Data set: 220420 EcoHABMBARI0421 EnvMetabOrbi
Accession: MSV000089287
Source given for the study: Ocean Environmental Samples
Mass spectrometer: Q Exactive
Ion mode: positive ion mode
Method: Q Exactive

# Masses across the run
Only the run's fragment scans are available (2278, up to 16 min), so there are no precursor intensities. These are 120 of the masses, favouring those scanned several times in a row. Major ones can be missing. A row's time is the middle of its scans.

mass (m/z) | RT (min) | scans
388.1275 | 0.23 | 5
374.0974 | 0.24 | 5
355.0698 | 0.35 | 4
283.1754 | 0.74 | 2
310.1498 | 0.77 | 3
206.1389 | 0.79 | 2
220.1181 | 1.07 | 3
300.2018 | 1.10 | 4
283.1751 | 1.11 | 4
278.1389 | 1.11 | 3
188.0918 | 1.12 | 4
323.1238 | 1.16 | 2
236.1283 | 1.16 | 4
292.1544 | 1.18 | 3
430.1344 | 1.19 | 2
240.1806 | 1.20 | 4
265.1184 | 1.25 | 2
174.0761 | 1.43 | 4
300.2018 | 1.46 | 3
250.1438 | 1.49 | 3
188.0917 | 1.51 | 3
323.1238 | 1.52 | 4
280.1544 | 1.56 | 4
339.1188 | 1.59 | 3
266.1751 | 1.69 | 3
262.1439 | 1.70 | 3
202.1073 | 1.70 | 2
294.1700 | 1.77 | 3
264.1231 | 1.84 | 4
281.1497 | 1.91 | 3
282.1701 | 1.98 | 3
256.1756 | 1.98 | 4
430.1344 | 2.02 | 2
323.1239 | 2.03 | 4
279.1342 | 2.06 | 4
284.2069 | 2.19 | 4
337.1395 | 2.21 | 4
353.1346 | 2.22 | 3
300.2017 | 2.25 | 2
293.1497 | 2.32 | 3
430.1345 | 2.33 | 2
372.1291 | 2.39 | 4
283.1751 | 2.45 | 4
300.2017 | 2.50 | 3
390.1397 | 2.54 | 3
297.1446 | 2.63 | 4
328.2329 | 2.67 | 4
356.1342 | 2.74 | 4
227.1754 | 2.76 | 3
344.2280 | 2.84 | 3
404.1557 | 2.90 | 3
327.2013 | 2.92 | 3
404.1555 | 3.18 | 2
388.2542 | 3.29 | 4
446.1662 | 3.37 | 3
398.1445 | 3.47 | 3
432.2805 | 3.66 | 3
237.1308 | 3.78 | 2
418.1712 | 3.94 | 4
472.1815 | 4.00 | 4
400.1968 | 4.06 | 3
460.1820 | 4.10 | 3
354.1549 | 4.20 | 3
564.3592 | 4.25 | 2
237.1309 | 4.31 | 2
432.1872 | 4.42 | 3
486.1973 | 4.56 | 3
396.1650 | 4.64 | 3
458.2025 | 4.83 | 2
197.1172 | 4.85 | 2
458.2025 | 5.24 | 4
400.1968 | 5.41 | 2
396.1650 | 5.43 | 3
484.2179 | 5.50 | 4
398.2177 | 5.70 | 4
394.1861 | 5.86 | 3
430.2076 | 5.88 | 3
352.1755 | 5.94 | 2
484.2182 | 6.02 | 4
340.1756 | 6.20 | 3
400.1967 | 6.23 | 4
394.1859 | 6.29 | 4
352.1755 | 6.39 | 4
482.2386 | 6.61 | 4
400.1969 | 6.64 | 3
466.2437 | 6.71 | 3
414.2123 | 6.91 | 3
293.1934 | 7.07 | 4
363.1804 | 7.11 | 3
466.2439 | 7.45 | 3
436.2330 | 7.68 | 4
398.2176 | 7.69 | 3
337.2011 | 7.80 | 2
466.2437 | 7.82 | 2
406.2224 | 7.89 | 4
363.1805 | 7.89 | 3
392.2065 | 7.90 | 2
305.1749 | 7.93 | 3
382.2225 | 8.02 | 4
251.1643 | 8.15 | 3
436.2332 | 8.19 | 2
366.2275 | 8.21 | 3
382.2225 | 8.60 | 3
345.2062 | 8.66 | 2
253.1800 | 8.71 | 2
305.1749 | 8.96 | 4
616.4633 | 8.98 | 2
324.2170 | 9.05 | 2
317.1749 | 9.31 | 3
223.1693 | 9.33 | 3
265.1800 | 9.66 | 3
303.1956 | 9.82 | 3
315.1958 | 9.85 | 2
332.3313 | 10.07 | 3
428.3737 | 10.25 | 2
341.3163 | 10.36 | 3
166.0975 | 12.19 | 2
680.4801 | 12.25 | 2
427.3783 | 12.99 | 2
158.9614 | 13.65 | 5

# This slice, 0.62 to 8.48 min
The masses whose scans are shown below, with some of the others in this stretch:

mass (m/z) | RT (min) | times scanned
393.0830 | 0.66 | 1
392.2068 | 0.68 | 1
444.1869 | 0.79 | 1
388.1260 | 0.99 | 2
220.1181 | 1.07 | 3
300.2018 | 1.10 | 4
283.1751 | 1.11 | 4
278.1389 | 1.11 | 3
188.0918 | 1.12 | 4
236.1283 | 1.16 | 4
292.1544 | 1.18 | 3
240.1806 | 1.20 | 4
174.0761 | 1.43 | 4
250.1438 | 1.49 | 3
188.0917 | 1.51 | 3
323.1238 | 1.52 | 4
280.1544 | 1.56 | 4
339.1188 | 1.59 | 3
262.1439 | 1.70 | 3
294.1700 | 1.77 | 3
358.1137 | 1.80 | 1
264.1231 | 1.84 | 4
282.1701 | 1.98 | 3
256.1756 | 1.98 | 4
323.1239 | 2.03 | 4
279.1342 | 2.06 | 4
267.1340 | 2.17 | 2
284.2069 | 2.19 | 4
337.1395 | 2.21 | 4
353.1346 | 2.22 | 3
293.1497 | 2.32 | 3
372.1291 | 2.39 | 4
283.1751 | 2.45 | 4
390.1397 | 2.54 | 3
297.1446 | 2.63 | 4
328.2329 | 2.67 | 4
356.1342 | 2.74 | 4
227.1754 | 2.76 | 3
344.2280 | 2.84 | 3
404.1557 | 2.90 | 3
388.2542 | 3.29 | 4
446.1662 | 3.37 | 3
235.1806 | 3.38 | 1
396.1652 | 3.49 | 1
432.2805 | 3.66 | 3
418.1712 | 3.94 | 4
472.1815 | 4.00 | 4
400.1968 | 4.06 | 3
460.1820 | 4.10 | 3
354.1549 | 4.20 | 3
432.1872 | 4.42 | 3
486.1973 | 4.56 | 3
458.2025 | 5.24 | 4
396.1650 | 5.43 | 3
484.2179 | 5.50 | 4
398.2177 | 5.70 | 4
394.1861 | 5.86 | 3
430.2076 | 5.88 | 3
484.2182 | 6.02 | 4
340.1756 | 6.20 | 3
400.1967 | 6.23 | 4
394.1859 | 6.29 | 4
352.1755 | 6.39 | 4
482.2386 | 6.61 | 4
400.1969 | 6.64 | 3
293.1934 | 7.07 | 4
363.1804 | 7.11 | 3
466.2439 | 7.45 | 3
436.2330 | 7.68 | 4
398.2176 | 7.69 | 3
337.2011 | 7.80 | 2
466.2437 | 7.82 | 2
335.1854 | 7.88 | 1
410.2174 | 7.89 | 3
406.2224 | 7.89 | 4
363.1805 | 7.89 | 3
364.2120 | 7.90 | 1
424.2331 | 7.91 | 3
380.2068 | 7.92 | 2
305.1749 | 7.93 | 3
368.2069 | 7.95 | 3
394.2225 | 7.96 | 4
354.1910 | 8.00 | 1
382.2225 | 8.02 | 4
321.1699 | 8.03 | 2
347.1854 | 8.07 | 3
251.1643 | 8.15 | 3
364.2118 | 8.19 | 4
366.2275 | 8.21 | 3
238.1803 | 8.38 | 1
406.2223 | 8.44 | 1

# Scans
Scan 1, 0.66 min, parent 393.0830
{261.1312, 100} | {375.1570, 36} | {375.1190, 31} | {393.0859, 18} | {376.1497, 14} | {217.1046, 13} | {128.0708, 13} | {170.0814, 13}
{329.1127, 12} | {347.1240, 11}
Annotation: Fragments with one fitting formula: 170.0814 C8H12NO3+, 128.0708 C6H10NO2+.

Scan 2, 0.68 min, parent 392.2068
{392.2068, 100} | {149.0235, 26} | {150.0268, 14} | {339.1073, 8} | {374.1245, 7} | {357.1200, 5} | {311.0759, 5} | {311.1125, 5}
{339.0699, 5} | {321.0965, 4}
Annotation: Best ion formula, uncertain: C21H30NO6+.

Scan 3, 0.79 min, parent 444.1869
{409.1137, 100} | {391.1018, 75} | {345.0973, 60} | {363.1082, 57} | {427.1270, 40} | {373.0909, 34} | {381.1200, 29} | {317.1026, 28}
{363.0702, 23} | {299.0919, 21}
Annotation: Likely formula C20H26O10 ([M+NH4]+, ion C20H30NO10+).

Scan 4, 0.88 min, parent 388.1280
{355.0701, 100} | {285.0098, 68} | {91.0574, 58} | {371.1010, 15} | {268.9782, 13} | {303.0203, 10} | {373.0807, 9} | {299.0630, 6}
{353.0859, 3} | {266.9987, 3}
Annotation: Reads as siloxane background ion. Estimated probability 0.95.

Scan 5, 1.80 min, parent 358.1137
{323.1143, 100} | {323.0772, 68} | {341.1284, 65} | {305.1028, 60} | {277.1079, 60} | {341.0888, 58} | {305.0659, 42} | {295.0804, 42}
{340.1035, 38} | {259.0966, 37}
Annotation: Best ion formula, uncertain: C15H20NO9+. Estimated probability 0.76.
Peaks:
340.1035 C15H18NO8+ (loss of H2O)
323.0772 C15H15O8+ (loss of H2O + NH3)
305.0659 C15H13O7+ (loss of 2 H2O + NH3)

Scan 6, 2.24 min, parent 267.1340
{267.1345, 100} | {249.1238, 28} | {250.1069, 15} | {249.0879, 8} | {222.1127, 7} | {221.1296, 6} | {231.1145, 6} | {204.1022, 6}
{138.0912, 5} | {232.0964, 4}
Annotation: Likely formula C13H18N2O4 ([M+H]+, ion C13H19N2O4+). Estimated probability 0.74.
Peaks:
267.1345 precursor
250.1069 C13H16NO4+ (loss of NH3)
249.1238 C13H17N2O3+ (loss of H2O)
232.0964 C13H14NO3+ (loss of H2O + NH3)
222.1127 C12H16NO3+ (loss of CH3NO)
221.1296 C12H17N2O2+ (loss of CH2O2)
204.1022 C12H14NO2+ (loss of CH5NO2)
138.0912 C8H12NO+ (loss of C5H7NO3)

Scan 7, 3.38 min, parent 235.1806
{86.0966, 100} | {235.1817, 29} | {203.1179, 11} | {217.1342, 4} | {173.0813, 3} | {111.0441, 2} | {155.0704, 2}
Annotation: Likely formula C14H22N2O ([M+H]+, ion C14H23N2O+). A better scan would help confirm this. Estimated probability 0.92.
Peaks:
235.1817 precursor
86.0966 C5H12N+ (loss of C9H11NO)

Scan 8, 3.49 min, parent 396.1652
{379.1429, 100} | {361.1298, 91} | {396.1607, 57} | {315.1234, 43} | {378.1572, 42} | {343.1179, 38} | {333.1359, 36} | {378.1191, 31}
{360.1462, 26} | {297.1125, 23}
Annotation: Not annotated.

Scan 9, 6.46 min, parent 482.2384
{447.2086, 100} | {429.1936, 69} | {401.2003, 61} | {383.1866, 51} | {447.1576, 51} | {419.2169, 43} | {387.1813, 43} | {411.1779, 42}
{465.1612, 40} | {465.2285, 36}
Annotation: Likely formula C24H32O9 ([M+NH4]+, ion C24H36NO9+).

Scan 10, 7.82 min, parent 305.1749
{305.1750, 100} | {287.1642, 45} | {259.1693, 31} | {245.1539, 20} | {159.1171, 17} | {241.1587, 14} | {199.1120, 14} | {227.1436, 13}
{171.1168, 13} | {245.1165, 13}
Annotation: The ion is C18H25O4+. Estimated probability 1.00.
Peaks:
305.1750 precursor
287.1642 C18H23O3+ (loss of H2O)
259.1693 C17H23O2+ (loss of CH2O2)
245.1539 C16H21O2+ (loss of C2H4O2)
245.1165 C15H17O3+ (loss of C3H8O)
241.1587 C17H21O+ (loss of CH2O2 + H2O)
227.1436 C16H19O+ (loss of C2H6O3)
199.1120 C14H15O+ (loss of C4H10O3)
171.1168 C13H15+ (loss of C5H10O4)
159.1171 C12H15+ (loss of C6H10O4)

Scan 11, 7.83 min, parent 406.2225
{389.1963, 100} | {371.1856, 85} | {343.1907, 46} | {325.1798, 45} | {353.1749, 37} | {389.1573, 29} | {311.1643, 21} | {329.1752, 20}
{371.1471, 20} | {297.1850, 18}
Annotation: Likely formula C22H28O6 ([M+NH4]+, ion C22H32NO6+). Estimated probability 0.96.
Peaks:
389.1963 C22H29O6+ (loss of NH3)
371.1856 C22H27O5+ (loss of H2O + NH3)
353.1749 C22H25O4+ (loss of 2 H2O + NH3)
343.1907 C21H27O4+ (loss of CH5NO2)
329.1752 C20H25O4+ (loss of C2H7NO2)
325.1798 C21H25O3+
311.1643 C20H23O3+
297.1850 C20H25O2+ (loss of C2H7NO4)

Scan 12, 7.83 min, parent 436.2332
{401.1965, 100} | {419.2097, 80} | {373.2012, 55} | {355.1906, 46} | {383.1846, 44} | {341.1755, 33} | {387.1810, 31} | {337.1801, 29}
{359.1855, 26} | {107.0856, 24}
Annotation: Likely formula C23H30O7 ([M+NH4]+, ion C23H34NO7+). Estimated probability 0.97.
Peaks:
401.1965 C23H29O6+ (loss of H2O + NH3)
387.1810 C22H27O6+
383.1846 C23H27O5+ (loss of 2 H2O + NH3)
373.2012 C22H29O5+ (loss of CH5NO2)
359.1855 C21H27O5+ (loss of C2H7NO2)
355.1906 C22H27O4+
341.1755 C21H25O4+
337.1801 C22H25O3+
107.0856 C8H11+

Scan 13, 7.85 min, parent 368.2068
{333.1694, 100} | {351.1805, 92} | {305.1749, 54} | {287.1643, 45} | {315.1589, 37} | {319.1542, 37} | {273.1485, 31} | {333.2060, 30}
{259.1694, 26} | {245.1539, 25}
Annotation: Likely formula C19H26O6 ([M+NH4]+, ion C19H30NO6+). Estimated probability 0.97.
Peaks:
351.1805 C19H27O6+ (loss of NH3)
333.1694 C19H25O5+ (loss of H2O + NH3)
319.1542 C18H23O5+
315.1589 C19H23O4+ (loss of 2 H2O + NH3)
305.1749 C18H25O4+ (loss of CH5NO2)
287.1643 C18H23O3+
273.1485 C17H21O3+
259.1694 C17H23O2+ (loss of C2H7NO4)
245.1539 C16H21O2+ (loss of C3H9NO4)

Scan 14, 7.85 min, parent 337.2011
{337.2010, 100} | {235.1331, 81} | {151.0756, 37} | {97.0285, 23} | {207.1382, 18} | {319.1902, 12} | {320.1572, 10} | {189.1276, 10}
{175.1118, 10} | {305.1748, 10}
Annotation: The ion is C19H29O5+. Estimated probability 1.00.
Peaks:
337.2010 precursor
319.1902 C19H27O4+ (loss of H2O)
305.1748 C18H25O4+ (loss of CH4O)
235.1331 C14H19O3+ (loss of C5H10O2)
207.1382 C13H19O2+ (loss of C6H10O3)
189.1276 C13H17O+ (loss of C6H12O4)
175.1118 C12H15O+ (loss of C7H14O4)
151.0756 C9H11O2+ (loss of C10H18O3)
97.0285 C5H5O2+

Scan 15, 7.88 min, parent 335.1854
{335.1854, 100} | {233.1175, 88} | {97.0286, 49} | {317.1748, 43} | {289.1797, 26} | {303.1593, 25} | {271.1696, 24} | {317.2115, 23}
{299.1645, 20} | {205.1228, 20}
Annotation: The ion is C19H27O5+. Estimated probability 1.00.
Peaks:
335.1854 precursor
317.1748 C19H25O4+ (loss of H2O)
303.1593 C18H23O4+ (loss of CH4O)
299.1645 C19H23O3+ (loss of 2 H2O)
289.1797 C18H25O3+ (loss of CH2O2)
271.1696 C18H23O2+ (loss of CH2O2 + H2O)
233.1175 C14H17O3+ (loss of C5H10O2)
205.1228 C13H17O2+ (loss of C6H10O3)
97.0286 C5H5O2+

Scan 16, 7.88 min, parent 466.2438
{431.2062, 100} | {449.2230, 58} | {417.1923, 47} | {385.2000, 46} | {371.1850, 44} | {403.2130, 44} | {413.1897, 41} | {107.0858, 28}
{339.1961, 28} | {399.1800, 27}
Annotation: Likely formula C24H32O8 ([M+NH4]+, ion C24H36NO8+). Estimated probability 0.96.
Peaks:
431.2062 C24H31O7+ (loss of H2O + NH3)
417.1923 C23H29O7+
403.2130 C23H31O6+ (loss of CH5NO2)
399.1800 C23H27O6+
371.1850 C22H27O5+
339.1961 C22H27O3+
107.0858 C8H11+

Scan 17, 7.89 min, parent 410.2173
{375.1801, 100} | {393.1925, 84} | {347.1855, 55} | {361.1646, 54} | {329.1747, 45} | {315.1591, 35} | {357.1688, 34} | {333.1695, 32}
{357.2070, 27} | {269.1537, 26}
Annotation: Likely formula C21H28O7 ([M+NH4]+, ion C21H32NO7+). Estimated probability 0.95.
Peaks:
375.1801 C21H27O6+ (loss of H2O + NH3)
361.1646 C20H25O6+
347.1855 C20H27O5+ (loss of CH5NO2)
333.1695 C19H25O5+ (loss of C2H7NO2)
329.1747 C20H25O4+
315.1591 C19H23O4+
269.1537 C18H21O2+

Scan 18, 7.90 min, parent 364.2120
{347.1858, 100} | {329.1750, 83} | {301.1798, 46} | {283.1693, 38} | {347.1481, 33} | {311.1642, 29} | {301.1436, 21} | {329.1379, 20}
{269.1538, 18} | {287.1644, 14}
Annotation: Likely formula C20H26O5 ([M+NH4]+, ion C20H30NO5+). Estimated probability 0.98.
Peaks:
347.1858 C20H27O5+ (loss of NH3)
329.1750 C20H25O4+ (loss of H2O + NH3)
311.1642 C20H23O3+ (loss of 2 H2O + NH3)
301.1798 C19H25O3+ (loss of CH5NO2)
301.1436 C18H21O4+
287.1644 C18H23O3+ (loss of C2H7NO2)
283.1693 C19H23O2+
269.1538 C18H21O2+

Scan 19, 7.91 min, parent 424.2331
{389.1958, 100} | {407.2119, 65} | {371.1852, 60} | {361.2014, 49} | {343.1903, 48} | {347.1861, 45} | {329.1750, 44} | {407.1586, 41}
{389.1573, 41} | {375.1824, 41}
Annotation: Likely formula C22H30O7 ([M+NH4]+, ion C22H34NO7+). Estimated probability 0.93.
Peaks:
389.1958 C22H29O6+ (loss of H2O + NH3)
371.1852 C22H27O5+ (loss of 2 H2O + NH3)
361.2014 C21H29O5+ (loss of CH5NO2)
347.1861 C20H27O5+ (loss of C2H7NO2)
343.1903 C21H27O4+
329.1750 C20H25O4+

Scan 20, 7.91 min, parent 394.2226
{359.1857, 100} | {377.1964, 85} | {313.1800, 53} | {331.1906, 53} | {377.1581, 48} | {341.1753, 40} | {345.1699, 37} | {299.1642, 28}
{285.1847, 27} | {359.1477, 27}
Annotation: Likely formula C21H28O6 ([M+NH4]+, ion C21H32NO6+). Estimated probability 0.98.
Peaks:
377.1964 C21H29O6+ (loss of NH3)
359.1857 C21H27O5+ (loss of H2O + NH3)
345.1699 C20H25O5+
341.1753 C21H25O4+ (loss of 2 H2O + NH3)
331.1906 C20H27O4+ (loss of CH5NO2)
313.1800 C20H25O3+
299.1642 C19H23O3+
285.1847 C19H25O2+ (loss of C2H7NO4)

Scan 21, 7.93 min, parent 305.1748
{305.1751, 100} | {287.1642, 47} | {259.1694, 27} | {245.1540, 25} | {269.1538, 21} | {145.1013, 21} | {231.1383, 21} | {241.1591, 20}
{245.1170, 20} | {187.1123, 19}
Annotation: Level 3: related to the [M+H]+ ion of parthenolide, C=C1C(=O)OC2C1CCC(C)=CCCC1(C)OC21, with +C3H4O (+56.0262 Da). That gives C18H24O4 ([M+H]+). Treat the relationship as a lead only.
Peaks:
305.1751 precursor
287.1642 C18H23O3+ (loss of H2O)
269.1538 C18H21O2+ (loss of 2 H2O)
259.1694 C17H23O2+ (loss of CH2O2)
245.1540 C16H21O2+ (loss of C2H4O2)
245.1170 C15H17O3+ (loss of C3H8O)
241.1591 C17H21O+ (loss of CH2O2 + H2O)
231.1383 C15H19O2+ (loss of C3H6O2)
187.1123 C13H15O+ (loss of C5H10O3)
145.1013 C11H13+ (loss of C7H12O4)

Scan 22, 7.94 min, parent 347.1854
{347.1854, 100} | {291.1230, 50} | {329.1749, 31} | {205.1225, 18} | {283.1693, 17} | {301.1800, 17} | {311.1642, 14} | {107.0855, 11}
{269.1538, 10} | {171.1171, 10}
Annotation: The ion is C20H27O5+. Estimated probability 1.00.
Peaks:
347.1854 precursor
329.1749 C20H25O4+ (loss of H2O)
311.1642 C20H23O3+ (loss of 2 H2O)
301.1800 C19H25O3+ (loss of CH2O2)
291.1230 C16H19O5+ (loss of C4H8)
283.1693 C19H23O2+ (loss of CH2O2 + H2O)
269.1538 C18H21O2+ (loss of C2H6O3)
205.1225 C13H17O2+ (loss of C7H10O3)
171.1171 C13H15+ (loss of C7H12O5)
107.0855 C8H11+

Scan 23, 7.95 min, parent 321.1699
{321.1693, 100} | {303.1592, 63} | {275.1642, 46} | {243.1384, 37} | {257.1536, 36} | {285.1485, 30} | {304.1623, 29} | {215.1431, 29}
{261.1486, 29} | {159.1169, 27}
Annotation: Likely formula C18H24O5 ([M+H]+, ion C18H25O5+). Estimated probability 0.88.
Peaks:
321.1693 precursor
303.1592 C18H23O4+ (loss of H2O)
285.1485 C18H21O3+ (loss of 2 H2O)
275.1642 C17H23O3+ (loss of CH2O2)
261.1486 C16H21O3+ (loss of C2H4O2)
257.1536 C17H21O2+ (loss of CH2O2 + H2O)
243.1384 C16H19O2+ (loss of C2H6O3)
215.1431 C15H19O+ (loss of C3H6O4)
159.1169 C12H15+ (loss of C6H10O5)

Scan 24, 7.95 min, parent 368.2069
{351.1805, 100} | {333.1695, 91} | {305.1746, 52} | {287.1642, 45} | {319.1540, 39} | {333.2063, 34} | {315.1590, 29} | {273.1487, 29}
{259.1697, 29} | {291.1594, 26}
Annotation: Likely formula C19H26O6 ([M+NH4]+, ion C19H30NO6+). Estimated probability 0.98.
Peaks:
351.1805 C19H27O6+ (loss of NH3)
333.1695 C19H25O5+ (loss of H2O + NH3)
319.1540 C18H23O5+
315.1590 C19H23O4+ (loss of 2 H2O + NH3)
305.1746 C18H25O4+ (loss of CH5NO2)
291.1594 C17H23O4+ (loss of C2H7NO2)
287.1642 C18H23O3+
273.1487 C17H21O3+
259.1697 C17H23O2+ (loss of C2H7NO4)

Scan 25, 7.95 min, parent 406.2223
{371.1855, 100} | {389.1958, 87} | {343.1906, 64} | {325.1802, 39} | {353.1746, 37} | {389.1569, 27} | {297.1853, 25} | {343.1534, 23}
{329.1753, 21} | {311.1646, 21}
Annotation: Likely formula C22H28O6 ([M+NH4]+, ion C22H32NO6+). Estimated probability 0.96.
Peaks:
389.1958 C22H29O6+ (loss of NH3)
371.1855 C22H27O5+ (loss of H2O + NH3)
353.1746 C22H25O4+ (loss of 2 H2O + NH3)
343.1906 C21H27O4+ (loss of CH5NO2)
343.1534 C20H23O5+
329.1753 C20H25O4+ (loss of C2H7NO2)
325.1802 C21H25O3+
311.1646 C20H23O3+
297.1853 C20H25O2+ (loss of C2H7NO4)

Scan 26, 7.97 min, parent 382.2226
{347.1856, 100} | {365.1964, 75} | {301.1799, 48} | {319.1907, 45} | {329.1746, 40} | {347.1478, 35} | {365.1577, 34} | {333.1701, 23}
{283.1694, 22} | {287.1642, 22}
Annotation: Likely formula C20H28O6 ([M+NH4]+, ion C20H32NO6+). Estimated probability 0.93.
Peaks:
365.1964 C20H29O6+ (loss of NH3)
347.1856 C20H27O5+ (loss of H2O + NH3)
333.1701 C19H25O5+
329.1746 C20H25O4+ (loss of 2 H2O + NH3)
319.1907 C19H27O4+ (loss of CH5NO2)
301.1799 C19H25O3+
287.1642 C18H23O3+
283.1694 C19H23O2+

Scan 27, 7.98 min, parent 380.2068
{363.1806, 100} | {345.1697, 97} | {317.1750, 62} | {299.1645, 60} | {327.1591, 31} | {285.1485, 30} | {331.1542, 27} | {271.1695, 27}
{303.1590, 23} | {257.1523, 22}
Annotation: Likely formula C20H26O6 ([M+NH4]+, ion C20H30NO6+). Estimated probability 0.97.
Peaks:
363.1806 C20H27O6+ (loss of NH3)
345.1697 C20H25O5+ (loss of H2O + NH3)
331.1542 C19H23O5+
327.1591 C20H23O4+ (loss of 2 H2O + NH3)
317.1750 C19H25O4+ (loss of CH5NO2)
303.1590 C18H23O4+ (loss of C2H7NO2)
299.1645 C19H23O3+
285.1485 C18H21O3+
271.1695 C18H23O2+ (loss of C2H7NO4)

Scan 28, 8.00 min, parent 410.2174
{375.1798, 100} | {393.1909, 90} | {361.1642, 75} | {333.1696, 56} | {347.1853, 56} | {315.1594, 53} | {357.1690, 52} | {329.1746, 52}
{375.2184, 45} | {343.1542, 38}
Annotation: Likely formula C21H28O7 ([M+NH4]+, ion C21H32NO7+). Estimated probability 0.96.
Peaks:
393.1909 C21H29O7+ (loss of NH3)
375.1798 C21H27O6+ (loss of H2O + NH3)
361.1642 C20H25O6+
357.1690 C21H25O5+ (loss of 2 H2O + NH3)
347.1853 C20H27O5+ (loss of CH5NO2)
343.1542 C20H23O5+
333.1696 C19H25O5+ (loss of C2H7NO2)
329.1746 C20H25O4+
315.1594 C19H23O4+

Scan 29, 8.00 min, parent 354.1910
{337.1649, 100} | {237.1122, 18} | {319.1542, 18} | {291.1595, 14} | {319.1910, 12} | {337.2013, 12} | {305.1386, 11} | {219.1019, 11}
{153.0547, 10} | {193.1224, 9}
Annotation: Likely formula C18H24O6 ([M+NH4]+, ion C18H28NO6+). Estimated probability 0.99.
Peaks:
337.1649 C18H25O6+ (loss of NH3)
319.1542 C18H23O5+ (loss of H2O + NH3)
305.1386 C17H21O5+
291.1595 C17H23O4+ (loss of CH5NO2)
237.1122 C13H17O4+ (loss of C5H11NO2)
219.1019 C13H15O3+ (loss of C5H13NO3)
193.1224 C12H17O2+ (loss of C6H11NO4)
153.0547 C8H9O3+

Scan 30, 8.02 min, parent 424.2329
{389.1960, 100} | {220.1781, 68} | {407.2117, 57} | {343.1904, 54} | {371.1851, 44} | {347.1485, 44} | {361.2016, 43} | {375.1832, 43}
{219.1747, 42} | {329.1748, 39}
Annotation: Likely formula C22H30O7 ([M+NH4]+, ion C22H34NO7+). Estimated probability 0.93.
Peaks:
389.1960 C22H29O6+ (loss of H2O + NH3)
371.1851 C22H27O5+ (loss of 2 H2O + NH3)
361.2016 C21H29O5+ (loss of CH5NO2)
347.1485 C19H23O6+
343.1904 C21H27O4+
329.1748 C20H25O4+
219.1747 C15H23O+

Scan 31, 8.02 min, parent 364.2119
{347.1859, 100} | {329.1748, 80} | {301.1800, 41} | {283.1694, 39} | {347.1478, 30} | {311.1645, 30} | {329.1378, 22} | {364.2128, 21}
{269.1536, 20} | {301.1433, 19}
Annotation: Likely formula C20H26O5 ([M+NH4]+, ion C20H30NO5+). Estimated probability 0.99.
Peaks:
364.2128 precursor
347.1859 C20H27O5+ (loss of NH3)
329.1748 C20H25O4+ (loss of H2O + NH3)
311.1645 C20H23O3+ (loss of 2 H2O + NH3)
301.1800 C19H25O3+ (loss of CH5NO2)
301.1433 C18H21O4+
283.1694 C19H23O2+
269.1536 C18H21O2+

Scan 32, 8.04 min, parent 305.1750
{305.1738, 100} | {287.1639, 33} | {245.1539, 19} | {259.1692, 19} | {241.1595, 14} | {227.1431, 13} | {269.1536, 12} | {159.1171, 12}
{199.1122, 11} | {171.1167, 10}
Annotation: The ion is C18H25O4+. Estimated probability 1.00.
Peaks:
305.1738 precursor
287.1639 C18H23O3+ (loss of H2O)
269.1536 C18H21O2+ (loss of 2 H2O)
259.1692 C17H23O2+ (loss of CH2O2)
245.1539 C16H21O2+ (loss of C2H4O2)
241.1595 C17H21O+ (loss of CH2O2 + H2O)
227.1431 C16H19O+ (loss of C2H6O3)
199.1122 C14H15O+ (loss of C4H10O3)
171.1167 C13H15+ (loss of C5H10O4)
159.1171 C12H15+ (loss of C6H10O4)

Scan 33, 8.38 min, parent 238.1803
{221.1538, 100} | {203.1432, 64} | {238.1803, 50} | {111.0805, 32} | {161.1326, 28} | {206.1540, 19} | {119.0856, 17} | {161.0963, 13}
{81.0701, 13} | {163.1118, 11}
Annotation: The ion is C14H24NO2+. Estimated probability 0.98.
Peaks:
238.1803 precursor
221.1538 C14H21O2+ (loss of NH3)
206.1540 C13H20NO+ (loss of CH4O)
203.1432 C14H19O+ (loss of H2O + NH3)
163.1118 C11H15O+ (loss of C3H9NO)
161.1326 C12H17+ (loss of C2H7NO2)
161.0963 C11H13O+
119.0856 C9H11+ (loss of C5H13NO2)
111.0805 C7H11O+ (loss of C7H13NO)
81.0701 C6H9+ (loss of C8H15NO2)

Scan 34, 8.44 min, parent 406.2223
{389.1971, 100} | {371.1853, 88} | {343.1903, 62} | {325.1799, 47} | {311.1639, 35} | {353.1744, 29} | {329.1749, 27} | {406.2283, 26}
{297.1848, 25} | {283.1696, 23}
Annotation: Likely formula C22H28O6 ([M+NH4]+, ion C22H32NO6+). Estimated probability 0.97.
Peaks:
389.1971 C22H29O6+ (loss of NH3)
371.1853 C22H27O5+ (loss of H2O + NH3)
353.1744 C22H25O4+ (loss of 2 H2O + NH3)
343.1903 C21H27O4+ (loss of CH5NO2)
329.1749 C20H25O4+ (loss of C2H7NO2)
325.1799 C21H25O3+
311.1639 C20H23O3+
297.1848 C20H25O2+ (loss of C2H7NO4)
283.1696 C19H23O2+ (loss of C3H9NO4)

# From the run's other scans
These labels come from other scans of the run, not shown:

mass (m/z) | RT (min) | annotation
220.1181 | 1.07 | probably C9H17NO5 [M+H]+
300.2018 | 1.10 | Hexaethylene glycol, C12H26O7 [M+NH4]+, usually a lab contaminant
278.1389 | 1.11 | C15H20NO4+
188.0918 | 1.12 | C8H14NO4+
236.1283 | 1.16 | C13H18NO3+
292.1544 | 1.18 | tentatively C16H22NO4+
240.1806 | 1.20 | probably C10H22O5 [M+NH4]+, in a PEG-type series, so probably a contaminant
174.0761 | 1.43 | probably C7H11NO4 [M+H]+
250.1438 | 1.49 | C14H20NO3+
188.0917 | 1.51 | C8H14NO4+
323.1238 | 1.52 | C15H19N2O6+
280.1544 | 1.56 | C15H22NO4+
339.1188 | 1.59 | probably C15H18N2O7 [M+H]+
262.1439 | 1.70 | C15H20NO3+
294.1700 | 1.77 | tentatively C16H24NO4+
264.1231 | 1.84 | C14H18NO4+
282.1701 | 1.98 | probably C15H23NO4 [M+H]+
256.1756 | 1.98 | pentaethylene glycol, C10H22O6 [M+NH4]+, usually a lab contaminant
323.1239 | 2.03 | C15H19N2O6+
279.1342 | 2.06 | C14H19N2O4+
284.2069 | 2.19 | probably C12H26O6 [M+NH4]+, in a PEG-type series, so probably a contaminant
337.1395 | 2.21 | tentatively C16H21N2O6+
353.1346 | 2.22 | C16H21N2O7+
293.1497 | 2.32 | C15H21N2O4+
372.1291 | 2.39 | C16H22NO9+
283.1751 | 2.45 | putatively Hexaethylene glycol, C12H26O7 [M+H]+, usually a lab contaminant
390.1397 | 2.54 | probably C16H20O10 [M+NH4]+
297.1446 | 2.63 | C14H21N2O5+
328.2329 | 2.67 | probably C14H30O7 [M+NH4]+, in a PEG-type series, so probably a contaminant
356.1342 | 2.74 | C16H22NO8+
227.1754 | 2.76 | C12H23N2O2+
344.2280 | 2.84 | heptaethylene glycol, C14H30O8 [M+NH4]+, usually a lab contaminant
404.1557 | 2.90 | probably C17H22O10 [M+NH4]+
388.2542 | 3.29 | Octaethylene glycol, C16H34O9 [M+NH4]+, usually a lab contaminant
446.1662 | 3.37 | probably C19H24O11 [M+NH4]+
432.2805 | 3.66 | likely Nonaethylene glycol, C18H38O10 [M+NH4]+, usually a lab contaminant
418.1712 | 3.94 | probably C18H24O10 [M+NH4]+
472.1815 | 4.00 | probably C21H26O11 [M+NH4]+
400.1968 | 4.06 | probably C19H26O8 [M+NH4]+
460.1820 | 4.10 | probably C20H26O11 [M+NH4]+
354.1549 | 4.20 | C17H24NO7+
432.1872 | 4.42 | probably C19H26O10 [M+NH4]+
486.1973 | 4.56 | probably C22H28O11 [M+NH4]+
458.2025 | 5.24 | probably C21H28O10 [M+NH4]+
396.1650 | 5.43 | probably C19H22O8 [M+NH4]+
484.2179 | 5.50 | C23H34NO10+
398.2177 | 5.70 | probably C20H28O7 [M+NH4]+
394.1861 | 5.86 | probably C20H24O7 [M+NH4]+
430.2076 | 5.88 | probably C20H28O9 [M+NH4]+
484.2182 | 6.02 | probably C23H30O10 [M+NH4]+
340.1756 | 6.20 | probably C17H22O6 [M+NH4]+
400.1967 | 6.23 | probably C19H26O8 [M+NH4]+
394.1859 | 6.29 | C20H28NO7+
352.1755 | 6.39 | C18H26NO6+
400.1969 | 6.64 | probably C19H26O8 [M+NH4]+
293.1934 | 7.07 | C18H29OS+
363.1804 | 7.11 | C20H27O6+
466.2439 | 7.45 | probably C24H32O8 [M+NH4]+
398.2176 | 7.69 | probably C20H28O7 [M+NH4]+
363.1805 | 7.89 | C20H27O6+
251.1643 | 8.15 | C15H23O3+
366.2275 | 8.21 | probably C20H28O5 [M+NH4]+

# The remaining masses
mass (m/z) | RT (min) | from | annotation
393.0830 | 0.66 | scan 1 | unknown
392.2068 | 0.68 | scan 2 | tentatively C21H30NO6+
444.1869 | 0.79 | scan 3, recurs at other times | probably C20H26O10 [M+NH4]+ (perhaps background, or a peak's tail)
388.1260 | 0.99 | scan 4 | probably a siloxane background ion
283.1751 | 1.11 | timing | probably [M+H]+ of the molecule that gives 300.2018 (Hexaethylene glycol), usually a lab contaminant
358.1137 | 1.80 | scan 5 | tentatively C15H20NO9+
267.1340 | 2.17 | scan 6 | probably C13H18N2O4 [M+H]+
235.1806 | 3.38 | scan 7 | probably C14H22N2O [M+H]+
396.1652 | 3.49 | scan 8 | unknown
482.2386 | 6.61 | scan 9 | probably C24H32O9 [M+NH4]+
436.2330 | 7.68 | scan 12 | probably C23H30O7 [M+NH4]+
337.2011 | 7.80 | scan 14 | C19H29O5+
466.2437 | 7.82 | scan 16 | probably C24H32O8 [M+NH4]+
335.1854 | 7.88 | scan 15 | C19H27O5+
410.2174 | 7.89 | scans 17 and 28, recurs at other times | probably C21H28O7 [M+NH4]+ (perhaps background, or a peak's tail)
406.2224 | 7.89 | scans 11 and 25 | probably C22H28O6 [M+NH4]+
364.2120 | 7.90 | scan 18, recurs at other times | probably C20H26O5 [M+NH4]+ (perhaps background, or a peak's tail)
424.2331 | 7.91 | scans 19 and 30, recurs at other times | probably C22H30O7 [M+NH4]+ (perhaps background, or a peak's tail)
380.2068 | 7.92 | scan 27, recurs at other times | probably C20H26O6 [M+NH4]+ (perhaps background, or a peak's tail)
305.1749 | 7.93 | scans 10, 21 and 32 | probably C18H24O4 [M+H]+
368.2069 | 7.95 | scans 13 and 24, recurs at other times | probably C19H26O6 [M+NH4]+ (perhaps background, or a peak's tail)
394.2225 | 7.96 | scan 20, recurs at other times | probably C21H28O6 [M+NH4]+ (perhaps background, or a peak's tail)
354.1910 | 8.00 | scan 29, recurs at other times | probably C18H24O6 [M+NH4]+ (perhaps background, or a peak's tail)
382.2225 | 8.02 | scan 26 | probably C20H28O6 [M+NH4]+
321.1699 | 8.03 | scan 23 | probably C18H24O5 [M+H]+
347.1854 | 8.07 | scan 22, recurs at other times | C20H27O5+ (perhaps background, or a peak's tail)
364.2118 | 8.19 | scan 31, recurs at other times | probably C20H26O5 [M+NH4]+ (perhaps background, or a peak's tail)
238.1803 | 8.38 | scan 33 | C14H24NO2+
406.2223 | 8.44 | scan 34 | probably C22H28O6 [M+NH4]+

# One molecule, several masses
- At 1.10 min, 2 masses probably come from one molecule, Hexaethylene glycol (C12H26O7), usually a lab contaminant: 300.2018 [M+NH4]+ and 283.1751 [M+H]+.